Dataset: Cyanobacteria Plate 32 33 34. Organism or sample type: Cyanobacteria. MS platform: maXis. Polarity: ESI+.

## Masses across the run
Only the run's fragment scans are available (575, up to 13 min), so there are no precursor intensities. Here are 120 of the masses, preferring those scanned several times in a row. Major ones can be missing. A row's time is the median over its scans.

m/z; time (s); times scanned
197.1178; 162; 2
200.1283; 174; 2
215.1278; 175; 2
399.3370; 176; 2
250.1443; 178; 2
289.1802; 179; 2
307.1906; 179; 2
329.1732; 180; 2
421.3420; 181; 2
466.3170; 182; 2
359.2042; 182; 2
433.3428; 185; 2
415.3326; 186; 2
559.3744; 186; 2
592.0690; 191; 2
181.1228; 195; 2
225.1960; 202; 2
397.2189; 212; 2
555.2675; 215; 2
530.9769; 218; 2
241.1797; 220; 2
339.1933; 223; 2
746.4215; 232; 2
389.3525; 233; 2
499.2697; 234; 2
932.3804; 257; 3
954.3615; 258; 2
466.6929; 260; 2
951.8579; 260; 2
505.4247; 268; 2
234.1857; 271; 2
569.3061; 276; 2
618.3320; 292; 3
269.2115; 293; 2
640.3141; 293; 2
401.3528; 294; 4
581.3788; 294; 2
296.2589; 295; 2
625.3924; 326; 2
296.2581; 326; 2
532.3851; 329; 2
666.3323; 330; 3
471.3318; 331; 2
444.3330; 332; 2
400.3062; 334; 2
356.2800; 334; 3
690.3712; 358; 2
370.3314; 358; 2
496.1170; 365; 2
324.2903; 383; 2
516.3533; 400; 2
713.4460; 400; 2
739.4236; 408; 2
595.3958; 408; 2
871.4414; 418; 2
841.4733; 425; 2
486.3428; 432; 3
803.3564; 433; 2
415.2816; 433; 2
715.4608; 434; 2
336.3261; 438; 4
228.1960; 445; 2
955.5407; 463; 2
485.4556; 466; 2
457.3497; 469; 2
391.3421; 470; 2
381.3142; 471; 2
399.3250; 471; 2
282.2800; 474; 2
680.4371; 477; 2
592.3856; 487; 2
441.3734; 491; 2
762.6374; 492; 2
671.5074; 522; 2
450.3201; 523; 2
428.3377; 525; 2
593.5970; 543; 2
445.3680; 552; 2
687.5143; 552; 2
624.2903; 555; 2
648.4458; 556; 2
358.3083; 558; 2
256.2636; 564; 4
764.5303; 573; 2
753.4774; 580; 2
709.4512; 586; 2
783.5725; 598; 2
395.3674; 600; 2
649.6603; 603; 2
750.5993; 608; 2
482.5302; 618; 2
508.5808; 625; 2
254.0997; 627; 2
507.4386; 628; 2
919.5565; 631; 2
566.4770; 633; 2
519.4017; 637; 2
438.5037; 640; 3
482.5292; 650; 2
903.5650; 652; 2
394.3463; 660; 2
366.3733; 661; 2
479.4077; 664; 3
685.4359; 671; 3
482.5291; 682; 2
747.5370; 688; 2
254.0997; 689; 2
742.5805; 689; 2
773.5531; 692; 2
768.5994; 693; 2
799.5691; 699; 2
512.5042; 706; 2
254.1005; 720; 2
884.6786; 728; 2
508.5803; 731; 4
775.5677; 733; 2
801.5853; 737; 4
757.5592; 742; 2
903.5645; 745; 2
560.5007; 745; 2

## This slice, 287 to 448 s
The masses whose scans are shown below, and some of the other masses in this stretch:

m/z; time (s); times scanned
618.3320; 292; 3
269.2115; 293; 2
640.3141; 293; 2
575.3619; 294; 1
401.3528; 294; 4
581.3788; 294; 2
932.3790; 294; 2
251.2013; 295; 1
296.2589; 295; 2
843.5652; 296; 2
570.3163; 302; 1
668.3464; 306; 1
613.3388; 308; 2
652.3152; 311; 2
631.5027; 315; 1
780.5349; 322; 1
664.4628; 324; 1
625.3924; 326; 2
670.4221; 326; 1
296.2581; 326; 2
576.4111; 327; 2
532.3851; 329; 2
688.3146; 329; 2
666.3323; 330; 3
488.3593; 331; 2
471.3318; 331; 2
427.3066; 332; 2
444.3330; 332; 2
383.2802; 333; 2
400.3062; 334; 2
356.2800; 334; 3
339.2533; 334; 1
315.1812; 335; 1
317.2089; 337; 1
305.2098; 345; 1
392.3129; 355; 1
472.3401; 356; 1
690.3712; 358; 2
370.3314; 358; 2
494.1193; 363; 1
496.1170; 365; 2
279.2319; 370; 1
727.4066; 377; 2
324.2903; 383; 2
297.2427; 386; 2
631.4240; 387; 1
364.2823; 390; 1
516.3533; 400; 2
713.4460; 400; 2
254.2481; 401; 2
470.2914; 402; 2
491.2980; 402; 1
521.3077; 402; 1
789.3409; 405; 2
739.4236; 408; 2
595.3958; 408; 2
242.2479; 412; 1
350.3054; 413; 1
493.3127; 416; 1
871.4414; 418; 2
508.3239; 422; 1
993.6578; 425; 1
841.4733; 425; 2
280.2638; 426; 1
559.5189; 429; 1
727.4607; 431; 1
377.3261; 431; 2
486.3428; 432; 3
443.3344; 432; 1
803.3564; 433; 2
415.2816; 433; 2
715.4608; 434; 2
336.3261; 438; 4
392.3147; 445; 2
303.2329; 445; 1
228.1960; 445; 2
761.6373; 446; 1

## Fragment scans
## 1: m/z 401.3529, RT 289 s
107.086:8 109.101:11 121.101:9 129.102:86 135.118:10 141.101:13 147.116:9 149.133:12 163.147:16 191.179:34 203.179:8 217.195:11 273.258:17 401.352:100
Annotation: C26H45N2O+; most likely C26H44N2O as [M+H]+. No structure assigned. Estimated probability 0.91.
Fragment ions: 401.352 C26H45N2O+ (precursor); 273.258 C20H33+; 217.195 C16H25+; 203.179 C15H23+; 191.179 C14H23+; 163.147 C12H19+; 149.133 C11H17+; 147.116 C11H15+; 141.101 C7H13N2O+; 129.102 C6H13N2O+; 121.101 C9H13+; 109.101 C8H13+; 107.086 C8H11+

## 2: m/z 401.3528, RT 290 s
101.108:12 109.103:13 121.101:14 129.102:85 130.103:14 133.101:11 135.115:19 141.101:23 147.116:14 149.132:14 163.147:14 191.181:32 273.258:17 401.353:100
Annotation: C26H45N2O+; most likely C26H44N2O as [M+H]+. No structure assigned. Estimated probability 0.89.
Fragment ions: 401.353 C26H45N2O+ (precursor); 273.258 C20H33+; 191.181 C14H23+; 149.132 C11H17+; 147.116 C11H15+; 133.101 C10H13+; 129.102 C6H13N2O+; 121.101 C9H13+; 101.108 C5H13N2+

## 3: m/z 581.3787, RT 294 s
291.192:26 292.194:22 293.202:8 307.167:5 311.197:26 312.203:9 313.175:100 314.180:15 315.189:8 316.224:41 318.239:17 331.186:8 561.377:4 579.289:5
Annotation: Tentative formulas, best first: C29H54N2NaO8+, score 0.12; C31H53N2O8+, score 0.09.

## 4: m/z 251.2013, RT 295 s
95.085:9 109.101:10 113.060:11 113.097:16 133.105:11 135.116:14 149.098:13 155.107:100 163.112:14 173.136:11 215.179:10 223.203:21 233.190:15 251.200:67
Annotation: The ion is C16H27O2+. Estimated probability 0.98.
Fragment ions: 251.200 C16H27O2+ (precursor); 233.190 C16H25O+; 215.179 C16H23+; 163.112 C11H15O+; 155.107 C9H15O2+; 135.116 C10H15+; 113.097 C7H13O+; 113.060 C6H9O2+; 109.101 C8H13+; 95.085 C7H11+

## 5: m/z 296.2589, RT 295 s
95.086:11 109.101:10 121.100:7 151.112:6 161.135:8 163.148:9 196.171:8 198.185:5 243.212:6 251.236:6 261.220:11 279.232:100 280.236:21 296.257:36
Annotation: The ion is C18H34NO2+. Estimated probability 1.00.
Fragment ions: 296.257 C18H34NO2+ (precursor); 279.232 C18H31O2+; 261.220 C18H29O+; 251.236 C17H31O+; 243.212 C18H27+; 198.185 C12H24NO+; 196.171 C12H22NO+; 163.148 C12H19+; 151.112 C10H15O+; 109.101 C8H13+; 95.086 C7H11+

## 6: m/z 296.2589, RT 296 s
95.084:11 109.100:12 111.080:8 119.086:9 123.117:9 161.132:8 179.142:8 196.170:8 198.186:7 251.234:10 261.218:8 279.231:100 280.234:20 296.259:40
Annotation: The ion is C18H34NO2+. Estimated probability 1.00.
Fragment ions: 296.259 C18H34NO2+ (precursor); 279.231 C18H31O2+; 198.186 C12H24NO+; 196.170 C12H22NO+; 179.142 C12H19O+; 161.132 C12H17+; 123.117 C9H15+; 119.086 C9H11+; 111.080 C7H11O+; 109.100 C8H13+; 95.084 C7H11+

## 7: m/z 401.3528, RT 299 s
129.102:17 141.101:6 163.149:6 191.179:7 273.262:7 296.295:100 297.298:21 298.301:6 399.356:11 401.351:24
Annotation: Tentative formulas, best first: C26H45N2O+, score 0.68. The first would be C26H44N2O as [M+H]+. Under C26H45N2O+: peaks explained: 296.295 C19H38NO+, 191.179 C14H23+, 163.149 C12H19+, 141.101 C7H13N2O+, 129.102 C6H13N2O+.

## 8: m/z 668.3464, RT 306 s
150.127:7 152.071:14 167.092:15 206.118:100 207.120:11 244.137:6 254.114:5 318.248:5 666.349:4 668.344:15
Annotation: Tentative formulas, best first: C34H54NO10S+, score 0.14. By mass alone: 152.071 C8H10NO2+, 150.127 C10H16N+.

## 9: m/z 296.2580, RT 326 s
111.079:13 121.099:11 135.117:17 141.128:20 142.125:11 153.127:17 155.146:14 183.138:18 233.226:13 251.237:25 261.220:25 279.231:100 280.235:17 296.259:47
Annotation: The ion is C18H34NO2+. Estimated probability 0.98.
Fragment ions: 296.259 C18H34NO2+ (precursor); 279.231 C18H31O2+; 261.220 C18H29O+; 251.237 C17H31O+; 233.226 C17H29+; 183.138 C11H19O2+; 153.127 C10H17O+; 141.128 C9H17O+; 135.117 C10H15+

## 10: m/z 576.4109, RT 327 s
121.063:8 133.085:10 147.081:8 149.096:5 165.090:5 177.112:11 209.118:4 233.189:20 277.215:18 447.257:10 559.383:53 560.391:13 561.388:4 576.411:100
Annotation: [M+NH4]+ of C30H54O9, probably Anapoe-X-114, CC(C)(C)CC(C)(C)c1ccc(OCCOCCOCCOCCOCCOCCOCCOCCO)cc1. Estimated probability 0.72. Likely class: Benzene and substituted derivatives.
Structure candidates for C30H54O9 [M+NH4]+, most likely first: Anapoe-X-114, CC(C)(C)CC(C)(C)c1ccc(OCCOCCOCCOCCOCCOCCOCCOCCO)cc1 72%; CCCCCCCCc1ccc(OCCOCCOCCOCCOCCOCCOCCOCCO)cc1 4%; not listed 24%
Fragment ions: 576.411 C30H58NO9+ (precursor); 559.383 C30H55O9+; 447.257 C22H39O9+ from *c1ccc(OCCOCCOCCOCCOCCOCCOCCOCCO)cc1; 277.215 C18H29O2+ from *CCOCCOc1ccc(C(C)(C)CC(C)(C)C)cc1; 233.189 C16H25O+ from *CCOc1ccc(C(C)(C)CC(C)(C)C)cc1; 209.118 C12H17O3+; 177.112 C8H17O4+ from *CCOCCOCCOCCO; 165.090 C10H13O2+; 149.096 C10H13O+; 147.081 C10H11O+; 133.085 C6H13O3+ from *CCOCCOCCO

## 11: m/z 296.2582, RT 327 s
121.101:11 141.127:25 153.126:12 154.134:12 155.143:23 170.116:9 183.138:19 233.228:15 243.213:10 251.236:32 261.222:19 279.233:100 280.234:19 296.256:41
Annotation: The ion is C18H34NO2+. Estimated probability 0.98.
Fragment ions: 296.256 C18H34NO2+ (precursor); 279.233 C18H31O2+; 261.222 C18H29O+; 251.236 C17H31O+; 233.228 C17H29+; 183.138 C11H19O2+; 155.143 C10H19O+; 153.126 C10H17O+; 141.127 C9H17O+; 121.101 C9H13+

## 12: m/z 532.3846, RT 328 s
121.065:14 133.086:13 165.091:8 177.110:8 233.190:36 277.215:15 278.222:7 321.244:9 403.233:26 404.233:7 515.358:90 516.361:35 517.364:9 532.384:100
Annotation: [M+NH4]+ of C28H50O8, probably CC(C)(C)CC(C)(C)c1ccc(OCCOCCOCCOCCOCCOCCOCCO)cc1. Estimated probability 0.74. Likely class: Benzene and substituted derivatives.
Structure candidates for C28H50O8 [M+NH4]+, most likely first: CC(C)(C)CC(C)(C)c1ccc(OCCOCCOCCOCCOCCOCCOCCO)cc1 74%; CCCCCC(C)(C)c1ccc(OCCOCCOCCOCCOCCOCCOCCO)cc1 4%; not listed 22%
Fragment ions: 532.384 C28H54NO8+ (precursor); 515.358 C28H51O8+; 403.233 C20H35O8+ from *c1ccc(OCCOCCOCCOCCOCCOCCOCCO)cc1; 277.215 C18H29O2+ from *CCOCCOc1ccc(C(C)(C)CC(C)(C)C)cc1; 233.190 C16H25O+ from *CCOc1ccc(C(C)(C)CC(C)(C)C)cc1; 165.091 C10H13O2+; 121.065 C8H9O+

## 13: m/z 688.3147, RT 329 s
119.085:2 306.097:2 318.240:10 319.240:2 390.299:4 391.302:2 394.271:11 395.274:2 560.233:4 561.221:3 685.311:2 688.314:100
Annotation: Tentative formulas, best first: C32H50NO15+, score 0.11. By mass alone: 119.085 C9H11+.

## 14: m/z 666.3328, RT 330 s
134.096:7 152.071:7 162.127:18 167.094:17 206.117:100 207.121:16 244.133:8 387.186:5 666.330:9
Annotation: By mass alone: 162.127 C11H16N+, 152.071 C8H10NO2+, 134.096 C9H12N+.

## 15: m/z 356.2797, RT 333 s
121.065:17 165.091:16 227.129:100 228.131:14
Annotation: The ion is C20H38NO4+. Estimated probability 1.00. Likely class: Benzene and substituted derivatives.
Fragment ions: 227.129 C12H19O4+; 165.091 C10H13O2+; 121.065 C8H9O+

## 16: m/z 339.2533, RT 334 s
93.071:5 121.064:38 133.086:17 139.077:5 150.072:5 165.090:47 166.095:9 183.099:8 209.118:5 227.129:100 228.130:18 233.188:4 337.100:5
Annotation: [M+H]+ of C20H34O4; best candidate, uncertain: CC(C)(C)CC(C)(C)c1ccc(OCCOCCOCCO)cc1. Estimated probability 0.67.
Structure candidates for C20H34O4 [M+H]+, most likely first: CC(C)(C)CC(C)(C)c1ccc(OCCOCCOCCO)cc1 67%; CCCCCC(C)(C)c1ccc(OCCOCCOCCO)cc1 3%; not listed 30%
Fragment ions: 233.188 C16H25O+; 227.129 C12H19O4+; 209.118 C12H17O3+; 165.090 C10H13O2+; 121.064 C8H9O+

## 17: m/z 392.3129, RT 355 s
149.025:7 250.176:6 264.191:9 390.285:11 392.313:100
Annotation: The ion is C22H43NNaO3+. Another ion of the same compound would help confirm this.

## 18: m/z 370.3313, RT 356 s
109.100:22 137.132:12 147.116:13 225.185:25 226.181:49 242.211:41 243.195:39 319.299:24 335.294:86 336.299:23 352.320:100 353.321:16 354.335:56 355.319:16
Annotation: C22H44NO3+; most likely C22H43NO3 as [M+H]+. No structure assigned. Estimated probability 0.84.
Fragment ions: 352.320 C22H42NO2+; 335.294 C22H39O2+; 243.195 C14H27O3+; 242.211 C14H28NO2+; 226.181 C13H24NO2+; 225.185 C14H25O2+; 147.116 C11H15+; 137.132 C10H17+

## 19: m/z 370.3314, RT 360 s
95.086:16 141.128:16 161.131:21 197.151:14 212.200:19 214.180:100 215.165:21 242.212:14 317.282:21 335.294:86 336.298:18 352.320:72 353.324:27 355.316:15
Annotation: C22H44NO3+; most likely C22H43NO3 as [M+H]+. No structure assigned. Estimated probability 0.84.
Fragment ions: 352.320 C22H42NO2+; 335.294 C22H39O2+; 317.282 C22H37O+; 242.212 C14H28NO2+; 215.165 C12H23O3+; 214.180 C12H24NO2+; 212.200 C13H26NO+; 141.128 C9H17O+; 95.086 C7H11+

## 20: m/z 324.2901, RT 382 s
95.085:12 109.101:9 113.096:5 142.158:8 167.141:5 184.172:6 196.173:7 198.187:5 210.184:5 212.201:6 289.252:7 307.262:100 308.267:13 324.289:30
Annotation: The ion is C20H38NO2+. Estimated probability 1.00.
Fragment ions: 324.289 C20H38NO2+ (precursor); 307.262 C20H35O2+; 289.252 C20H33O+; 212.201 C13H26NO+; 210.184 C13H24NO+; 142.158 C9H20N+; 113.096 C7H13O+; 109.101 C8H13+; 95.085 C7H11+

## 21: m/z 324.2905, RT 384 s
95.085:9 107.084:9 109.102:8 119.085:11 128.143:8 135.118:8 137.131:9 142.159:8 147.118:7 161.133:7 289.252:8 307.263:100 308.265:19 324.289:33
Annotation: The ion is C20H38NO2+. Estimated probability 1.00.
Fragment ions: 324.289 C20H38NO2+ (precursor); 307.263 C20H35O2+; 289.252 C20H33O+; 161.133 C12H17+; 142.159 C9H20N+; 135.118 C10H15+; 128.143 C8H18N+; 119.085 C9H11+; 109.102 C8H13+; 95.085 C7H11+

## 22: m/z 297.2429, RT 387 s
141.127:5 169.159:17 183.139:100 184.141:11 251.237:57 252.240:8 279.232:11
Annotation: The ion is C18H33O3+. Estimated probability 0.99.
Fragment ions: 279.232 C18H31O2+; 251.237 C17H31O+; 183.139 C11H19O2+; 169.159 C11H21O+; 141.127 C9H17O+

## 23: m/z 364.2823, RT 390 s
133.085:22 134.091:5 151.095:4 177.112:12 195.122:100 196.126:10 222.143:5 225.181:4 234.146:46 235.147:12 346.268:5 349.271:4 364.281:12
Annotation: Tentative formulas, best first: C17H38N3O5+, score 0.33.

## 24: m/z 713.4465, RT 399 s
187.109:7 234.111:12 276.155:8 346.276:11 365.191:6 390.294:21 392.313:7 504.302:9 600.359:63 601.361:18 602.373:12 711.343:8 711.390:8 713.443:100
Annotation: C37H62N4NaO8+; most likely C37H62N4O8 as [M+Na]+. No structure assigned. Estimated probability 0.92. Likely class: Peptidomimetics.
Structure candidates for C37H62N4O8 [M+Na]+, most likely first: Veraguamide G, C=CCCCC1OC(=O)C(C(C)C)N(C)C(=O)C2CCCN2C(=O)C(C(C)CC)OC(=O)C(C(C)C)N(C)C(=O)C(C(C)C)N=C(O)C1C 31%; C=CCCCCC1OC(=O)C(C(C)C)N(C)C(=O)C2CCCN2C(=O)C(C(C)CC)OC(=O)C(C(C)C)NC(=O)C(C(C)C)NC(=O)C1C (in silico) 5%; not listed 64%
Fragment ions: 713.443 C37H62N4NaO8+ (precursor); 602.373 C31H53N3NaO7+; 600.359 C31H51N3NaO7+; 504.302 C25H43N3NaO6+; 390.294 C19H40N3O5+; 346.276 C22H36NO2+; 234.111 C11H17NNaO3+

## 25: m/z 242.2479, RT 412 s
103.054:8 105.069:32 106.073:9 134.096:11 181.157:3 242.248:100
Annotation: Not annotated.

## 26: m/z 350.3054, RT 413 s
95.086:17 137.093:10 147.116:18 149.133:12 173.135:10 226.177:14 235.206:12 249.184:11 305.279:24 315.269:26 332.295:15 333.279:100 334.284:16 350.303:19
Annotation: The ion is C22H40NO2+. Estimated probability 1.00.
Fragment ions: 350.303 C22H40NO2+ (precursor); 333.279 C22H37O2+; 332.295 C22H38NO+; 315.269 C22H35O+; 249.184 C16H25O2+; 235.206 C16H27O+; 149.133 C11H17+; 147.116 C11H15+; 95.086 C7H11+

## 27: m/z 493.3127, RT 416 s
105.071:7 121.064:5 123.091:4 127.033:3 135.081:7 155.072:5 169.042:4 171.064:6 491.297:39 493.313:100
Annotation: Tentative formulas, best first: C24H49N2O4S2+, score 0.09. By mass alone: 135.081 C9H11O+, 123.091 C7H11N2+, 105.071 C8H9+.

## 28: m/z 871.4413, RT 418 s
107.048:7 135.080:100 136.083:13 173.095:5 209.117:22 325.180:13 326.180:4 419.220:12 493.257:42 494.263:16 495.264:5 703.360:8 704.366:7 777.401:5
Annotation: C54H63O10+; most likely C54H62O10 as [M+H]+. No structure assigned. Estimated probability 0.91. Likely class: Benzene and substituted derivatives.
Structure candidates for C54H62O10 [M+H]+, most likely first: CC(C)(c1ccc(O)cc1)c1ccc(OCC(O)COc2ccc(C(C)(C)c3ccc(OCC(O)COc4ccc(C(C)(C)c5ccc(OCC(O)CO)cc5)cc4)cc3)cc2)cc1 (in silico) 19%; not listed 81%
Fragment ions: 777.401 C48H57O9+; 703.360 C45H51O7+; 493.257 C30H37O6+; 419.220 C27H31O4+; 325.180 C21H25O3+; 209.117 C12H17O3+; 173.095 C12H13O+; 135.080 C9H11O+; 107.048 C7H7O+

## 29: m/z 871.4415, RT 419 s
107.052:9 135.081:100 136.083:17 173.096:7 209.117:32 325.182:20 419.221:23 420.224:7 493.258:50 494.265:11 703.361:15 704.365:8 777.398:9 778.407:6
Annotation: C54H63O10+; most likely C54H62O10 as [M+H]+. No structure assigned. Estimated probability 0.91.
Structure candidates for C54H62O10 [M+H]+, most likely first: CC(C)(c1ccc(O)cc1)c1ccc(OCC(O)COc2ccc(C(C)(C)c3ccc(OCC(O)COc4ccc(C(C)(C)c5ccc(OCC(O)CO)cc5)cc4)cc3)cc2)cc1 (in silico) 19%; not listed 81%
Fragment ions: 777.398 C48H57O9+; 703.361 C45H51O7+; 494.265 C30H38O6+•; 493.258 C30H37O6+; 419.221 C27H31O4+; 209.117 C12H17O3+; 173.096 C12H13O+; 135.081 C9H11O+

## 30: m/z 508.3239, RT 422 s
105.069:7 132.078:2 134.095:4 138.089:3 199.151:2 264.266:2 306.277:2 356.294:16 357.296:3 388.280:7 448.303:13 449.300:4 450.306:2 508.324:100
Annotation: [M+Na]+ of C26H47NO7; probably [(2S,3S,4R)-2-acetamido-3,4-diacetyloxyoctadecyl] acetate, CCCCCCCCCCCCCCC(OC(C)=O)C(OC(C)=O)C(COC(C)=O)NC(C)=O or a near isomer. Estimated probability 0.70.
Fragment ions: 508.324 C26H47NNaO7+ (precursor); 448.303 C24H43NNaO5+; 388.280 C22H39NNaO3+; 264.266 C16H35NNa+; 138.089 C6H13NNaO+; 134.095 C7H13NNa+; 132.078 C7H11NNa+; 105.069 C8H9+

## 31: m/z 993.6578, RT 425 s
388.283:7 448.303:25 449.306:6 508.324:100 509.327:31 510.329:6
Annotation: Appears at about the same time as scan 30, and together they fit one molecule, C26H47NO7, as [M+Na]+ there and [2M+Na]+ here. [2M+Na]+ of C26H47NO7; a weak lead is [(2S,3S,4R)-2-acetamido-3,4-diacetyloxyoctadecyl] acetate, CCCCCCCCCCCCCCC(OC(C)=O)C(OC(C)=O)C(COC(C)=O)NC(C)=O or something close to it. Another ion of the same compound would help confirm this. Estimated probability 0.51.

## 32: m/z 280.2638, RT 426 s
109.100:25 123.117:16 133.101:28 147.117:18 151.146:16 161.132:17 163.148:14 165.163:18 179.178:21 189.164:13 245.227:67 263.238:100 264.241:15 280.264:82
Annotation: Probably FA 18:2 amide, C18H33NO, as [M+H]+. Estimated probability 0.71.
Fragment ions: 280.264 C18H34NO+ (precursor); 263.238 C18H31O+; 245.227 C18H29+; 179.178 C13H23+; 165.163 C12H21+; 163.148 C12H19+; 147.117 C11H15+; 133.101 C10H13+; 123.117 C9H15+; 109.100 C8H13+

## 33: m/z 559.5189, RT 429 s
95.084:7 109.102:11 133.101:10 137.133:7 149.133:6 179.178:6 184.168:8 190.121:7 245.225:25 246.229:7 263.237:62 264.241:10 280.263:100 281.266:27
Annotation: Elutes with scan 32, and the two masses fit one molecule, C18H33NO, as [M+H]+ there and [2M+H]+ here. The ion is then C36H67N2O2+.
Fragment ions: 280.263 C18H34NO+; 263.237 C18H31O+; 245.225 C18H29+; 184.168 C11H22NO+; 149.133 C11H17+; 137.133 C10H17+; 133.101 C10H13+; 109.102 C8H13+

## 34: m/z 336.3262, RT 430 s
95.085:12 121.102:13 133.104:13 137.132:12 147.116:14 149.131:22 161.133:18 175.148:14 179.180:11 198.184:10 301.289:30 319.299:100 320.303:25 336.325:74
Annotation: Best ion formula, uncertain: C22H42NO+. Estimated probability 0.83.
Structure candidates for C22H41NO [M+H]+, most likely first: N-pentylheptadeca-9,12-dienamide, CCCCC=CCC=CCCCCCCCC(=O)NCCCCC 20%; not listed 80%
Fragment ions: 336.325 C22H42NO+ (precursor); 319.299 C22H39O+; 301.289 C22H37+; 198.184 C12H24NO+; 179.180 C13H23+; 175.148 C13H19+; 161.133 C12H17+; 147.116 C11H15+; 137.132 C10H17+; 121.102 C9H13+; 95.085 C7H11+

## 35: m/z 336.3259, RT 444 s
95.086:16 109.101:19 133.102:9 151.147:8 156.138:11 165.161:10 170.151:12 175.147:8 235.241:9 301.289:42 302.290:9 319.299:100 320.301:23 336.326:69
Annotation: Best ion formula, uncertain: C22H42NO+. Estimated probability 0.84.
Structure candidates for C22H41NO [M+H]+, most likely first: N-pentylheptadeca-9,12-dienamide, CCCCC=CCC=CCCCCCCCC(=O)NCCCCC 20%; not listed 80%
Fragment ions: 336.326 C22H42NO+ (precursor); 319.299 C22H39O+; 301.289 C22H37+; 235.241 C17H31+; 175.147 C13H19+; 156.138 C9H18NO+; 151.147 C11H19+; 133.102 C10H13+; 109.101 C8H13+; 95.086 C7H11+

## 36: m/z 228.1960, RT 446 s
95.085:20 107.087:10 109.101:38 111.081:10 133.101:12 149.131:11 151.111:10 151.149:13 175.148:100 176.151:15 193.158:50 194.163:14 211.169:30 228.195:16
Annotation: The ion is C13H26NO2+. Estimated probability 1.00. Likely class: Fatty Acyls.
Fragment ions: 228.195 C13H26NO2+ (precursor); 211.169 C13H23O2+; 193.158 C13H21O+; 175.148 C13H19+; 151.149 C11H19+; 151.111 C10H15O+; 133.101 C10H13+; 111.081 C7H11O+; 109.101 C8H13+; 107.087 C8H11+; 95.085 C7H11+

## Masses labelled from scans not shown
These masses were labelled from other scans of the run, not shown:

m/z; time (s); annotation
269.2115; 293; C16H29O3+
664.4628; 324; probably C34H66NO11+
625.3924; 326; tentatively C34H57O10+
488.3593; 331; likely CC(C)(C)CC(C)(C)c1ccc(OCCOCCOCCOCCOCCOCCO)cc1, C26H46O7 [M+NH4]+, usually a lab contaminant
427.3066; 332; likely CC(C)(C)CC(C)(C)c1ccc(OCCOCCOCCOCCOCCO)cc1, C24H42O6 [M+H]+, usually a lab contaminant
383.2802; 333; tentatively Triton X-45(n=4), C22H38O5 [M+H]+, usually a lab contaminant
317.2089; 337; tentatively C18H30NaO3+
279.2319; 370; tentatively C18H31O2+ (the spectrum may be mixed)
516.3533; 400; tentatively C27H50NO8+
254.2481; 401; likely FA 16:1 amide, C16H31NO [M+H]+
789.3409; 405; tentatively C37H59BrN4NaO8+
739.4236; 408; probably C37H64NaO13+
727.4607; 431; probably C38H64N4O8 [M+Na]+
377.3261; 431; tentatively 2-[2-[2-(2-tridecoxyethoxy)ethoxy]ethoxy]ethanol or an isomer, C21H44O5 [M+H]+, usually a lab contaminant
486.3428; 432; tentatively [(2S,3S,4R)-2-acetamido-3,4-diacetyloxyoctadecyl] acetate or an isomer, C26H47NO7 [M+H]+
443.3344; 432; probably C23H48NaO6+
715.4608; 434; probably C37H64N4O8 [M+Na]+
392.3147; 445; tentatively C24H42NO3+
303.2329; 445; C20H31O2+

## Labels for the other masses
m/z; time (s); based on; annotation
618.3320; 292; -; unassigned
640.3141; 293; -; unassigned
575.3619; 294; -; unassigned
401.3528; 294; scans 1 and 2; probably C26H44N2O [M+H]+
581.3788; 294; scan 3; unassigned
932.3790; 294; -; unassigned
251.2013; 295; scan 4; C16H27O2+
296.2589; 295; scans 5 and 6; C18H34NO2+
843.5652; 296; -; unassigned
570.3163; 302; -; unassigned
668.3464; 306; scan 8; unassigned
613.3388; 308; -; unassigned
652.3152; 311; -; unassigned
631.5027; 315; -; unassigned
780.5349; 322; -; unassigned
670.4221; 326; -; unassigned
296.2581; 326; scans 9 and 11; C18H34NO2+
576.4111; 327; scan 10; likely Anapoe-X-114, C30H54O9 [M+NH4]+, usually a lab contaminant
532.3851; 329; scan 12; likely CC(C)(C)CC(C)(C)c1ccc(OCCOCCOCCOCCOCCOCCOCCO)cc1, C28H50O8 [M+NH4]+, usually a lab contaminant
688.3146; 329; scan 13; unassigned
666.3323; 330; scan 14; unassigned
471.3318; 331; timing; probably [M+H]+ of the molecule that gives 488.3593 (C26H46O7), usually a lab contaminant
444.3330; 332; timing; probably [M+NH4]+ of the molecule that gives 427.3066 (likely CC(C)(C)CC(C)(C)c1ccc(OCCOCCOCCOCCOCCO)cc1), usually a lab contaminant
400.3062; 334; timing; probably [M+NH4]+ of the molecule that gives 383.2802 (tentatively Triton X-45(n=4)), usually a lab contaminant
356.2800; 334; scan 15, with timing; probably [M+NH4]+ of the molecule that gives 339.2533 (tentatively CC(C)(C)CC(C)(C)c1ccc(OCCOCCOCCO)cc1), usually a lab contaminant
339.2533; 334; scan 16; tentatively CC(C)(C)CC(C)(C)c1ccc(OCCOCCOCCO)cc1, C20H34O4 [M+H]+, usually a lab contaminant
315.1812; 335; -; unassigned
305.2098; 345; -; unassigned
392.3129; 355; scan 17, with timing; probably [M+Na]+ of the molecule that gives 370.3314 (C22H43NO3)
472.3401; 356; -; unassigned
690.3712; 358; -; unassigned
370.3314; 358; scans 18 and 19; probably C22H43NO3 [M+H]+
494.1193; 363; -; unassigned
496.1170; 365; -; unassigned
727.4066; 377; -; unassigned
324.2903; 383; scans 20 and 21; C20H38NO2+
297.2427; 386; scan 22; C18H33O3+
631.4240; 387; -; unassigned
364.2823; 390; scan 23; unassigned
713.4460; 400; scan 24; probably C37H62N4O8 [M+Na]+
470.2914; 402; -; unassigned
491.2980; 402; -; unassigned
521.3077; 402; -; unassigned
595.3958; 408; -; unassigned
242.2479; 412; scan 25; unassigned
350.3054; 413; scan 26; C22H40NO2+
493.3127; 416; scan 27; unassigned
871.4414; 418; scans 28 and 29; probably C54H62O10 [M+H]+
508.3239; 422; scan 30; likely [(2S,3S,4R)-2-acetamido-3,4-diacetyloxyoctadecyl] acetate or an isomer, C26H47NO7 [M+Na]+
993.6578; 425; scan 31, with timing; probably [2M+Na]+ of the molecule that gives 508.3239 (C26H47NO7)
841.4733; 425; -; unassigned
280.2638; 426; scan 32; likely FA 18:2 amide, C18H33NO [M+H]+
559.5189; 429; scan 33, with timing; probably [2M+H]+ of the molecule that gives 280.2638 (likely FA 18:2 amide)
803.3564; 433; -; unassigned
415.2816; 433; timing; probably [M+K]+ of the molecule that gives 377.3261 (C21H44O5), usually a lab contaminant
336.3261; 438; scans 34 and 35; tentatively C22H42NO+
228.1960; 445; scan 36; C13H26NO2+
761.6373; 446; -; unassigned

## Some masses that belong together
- At 331 s, 2 masses probably come from one molecule, likely CC(C)(C)CC(C)(C)c1ccc(OCCOCCOCCOCCOCCOCCO)cc1 (C26H46O7), usually a lab contaminant: 488.3593 [M+NH4]+ and 471.3318 [M+H]+.
- At 332 s, 2 masses probably come from one molecule, likely CC(C)(C)CC(C)(C)c1ccc(OCCOCCOCCOCCOCCO)cc1 (C24H42O6), usually a lab contaminant: 427.3066 [M+H]+ and 444.3330 [M+NH4]+.
- At 333 s, 2 masses probably come from one molecule, tentatively Triton X-45(n=4) (C22H38O5), usually a lab contaminant: 383.2802 [M+H]+ and 400.3062 [M+NH4]+.
- At 334 s, 2 masses probably come from one molecule, tentatively CC(C)(C)CC(C)(C)c1ccc(OCCOCCOCCO)cc1 (C20H34O4), usually a lab contaminant: 339.2533 [M+H]+ and 356.2800 [M+NH4]+.
- At 358 s, 2 masses probably come from one molecule, C22H43NO3: 370.3314 [M+H]+ and 392.3129 [M+Na]+.
- At 422 s, 2 masses probably come from one molecule, likely [(2S,3S,4R)-2-acetamido-3,4-diacetyloxyoctadecyl] acetate or an isomer (C26H47NO7): 508.3239 [M+Na]+ and 993.6578 [2M+Na]+.
- At 426 s, 2 masses probably come from one molecule, likely FA 18:2 amide (C18H33NO): 280.2638 [M+H]+ and 559.5189 [2M+H]+.
- At 431 s, 2 masses probably come from one molecule, tentatively 2-[2-[2-(2-tridecoxyethoxy)ethoxy]ethoxy]ethanol or an isomer (C21H44O5), usually a lab contaminant: 377.3261 [M+H]+ and 415.2816 [M+K]+.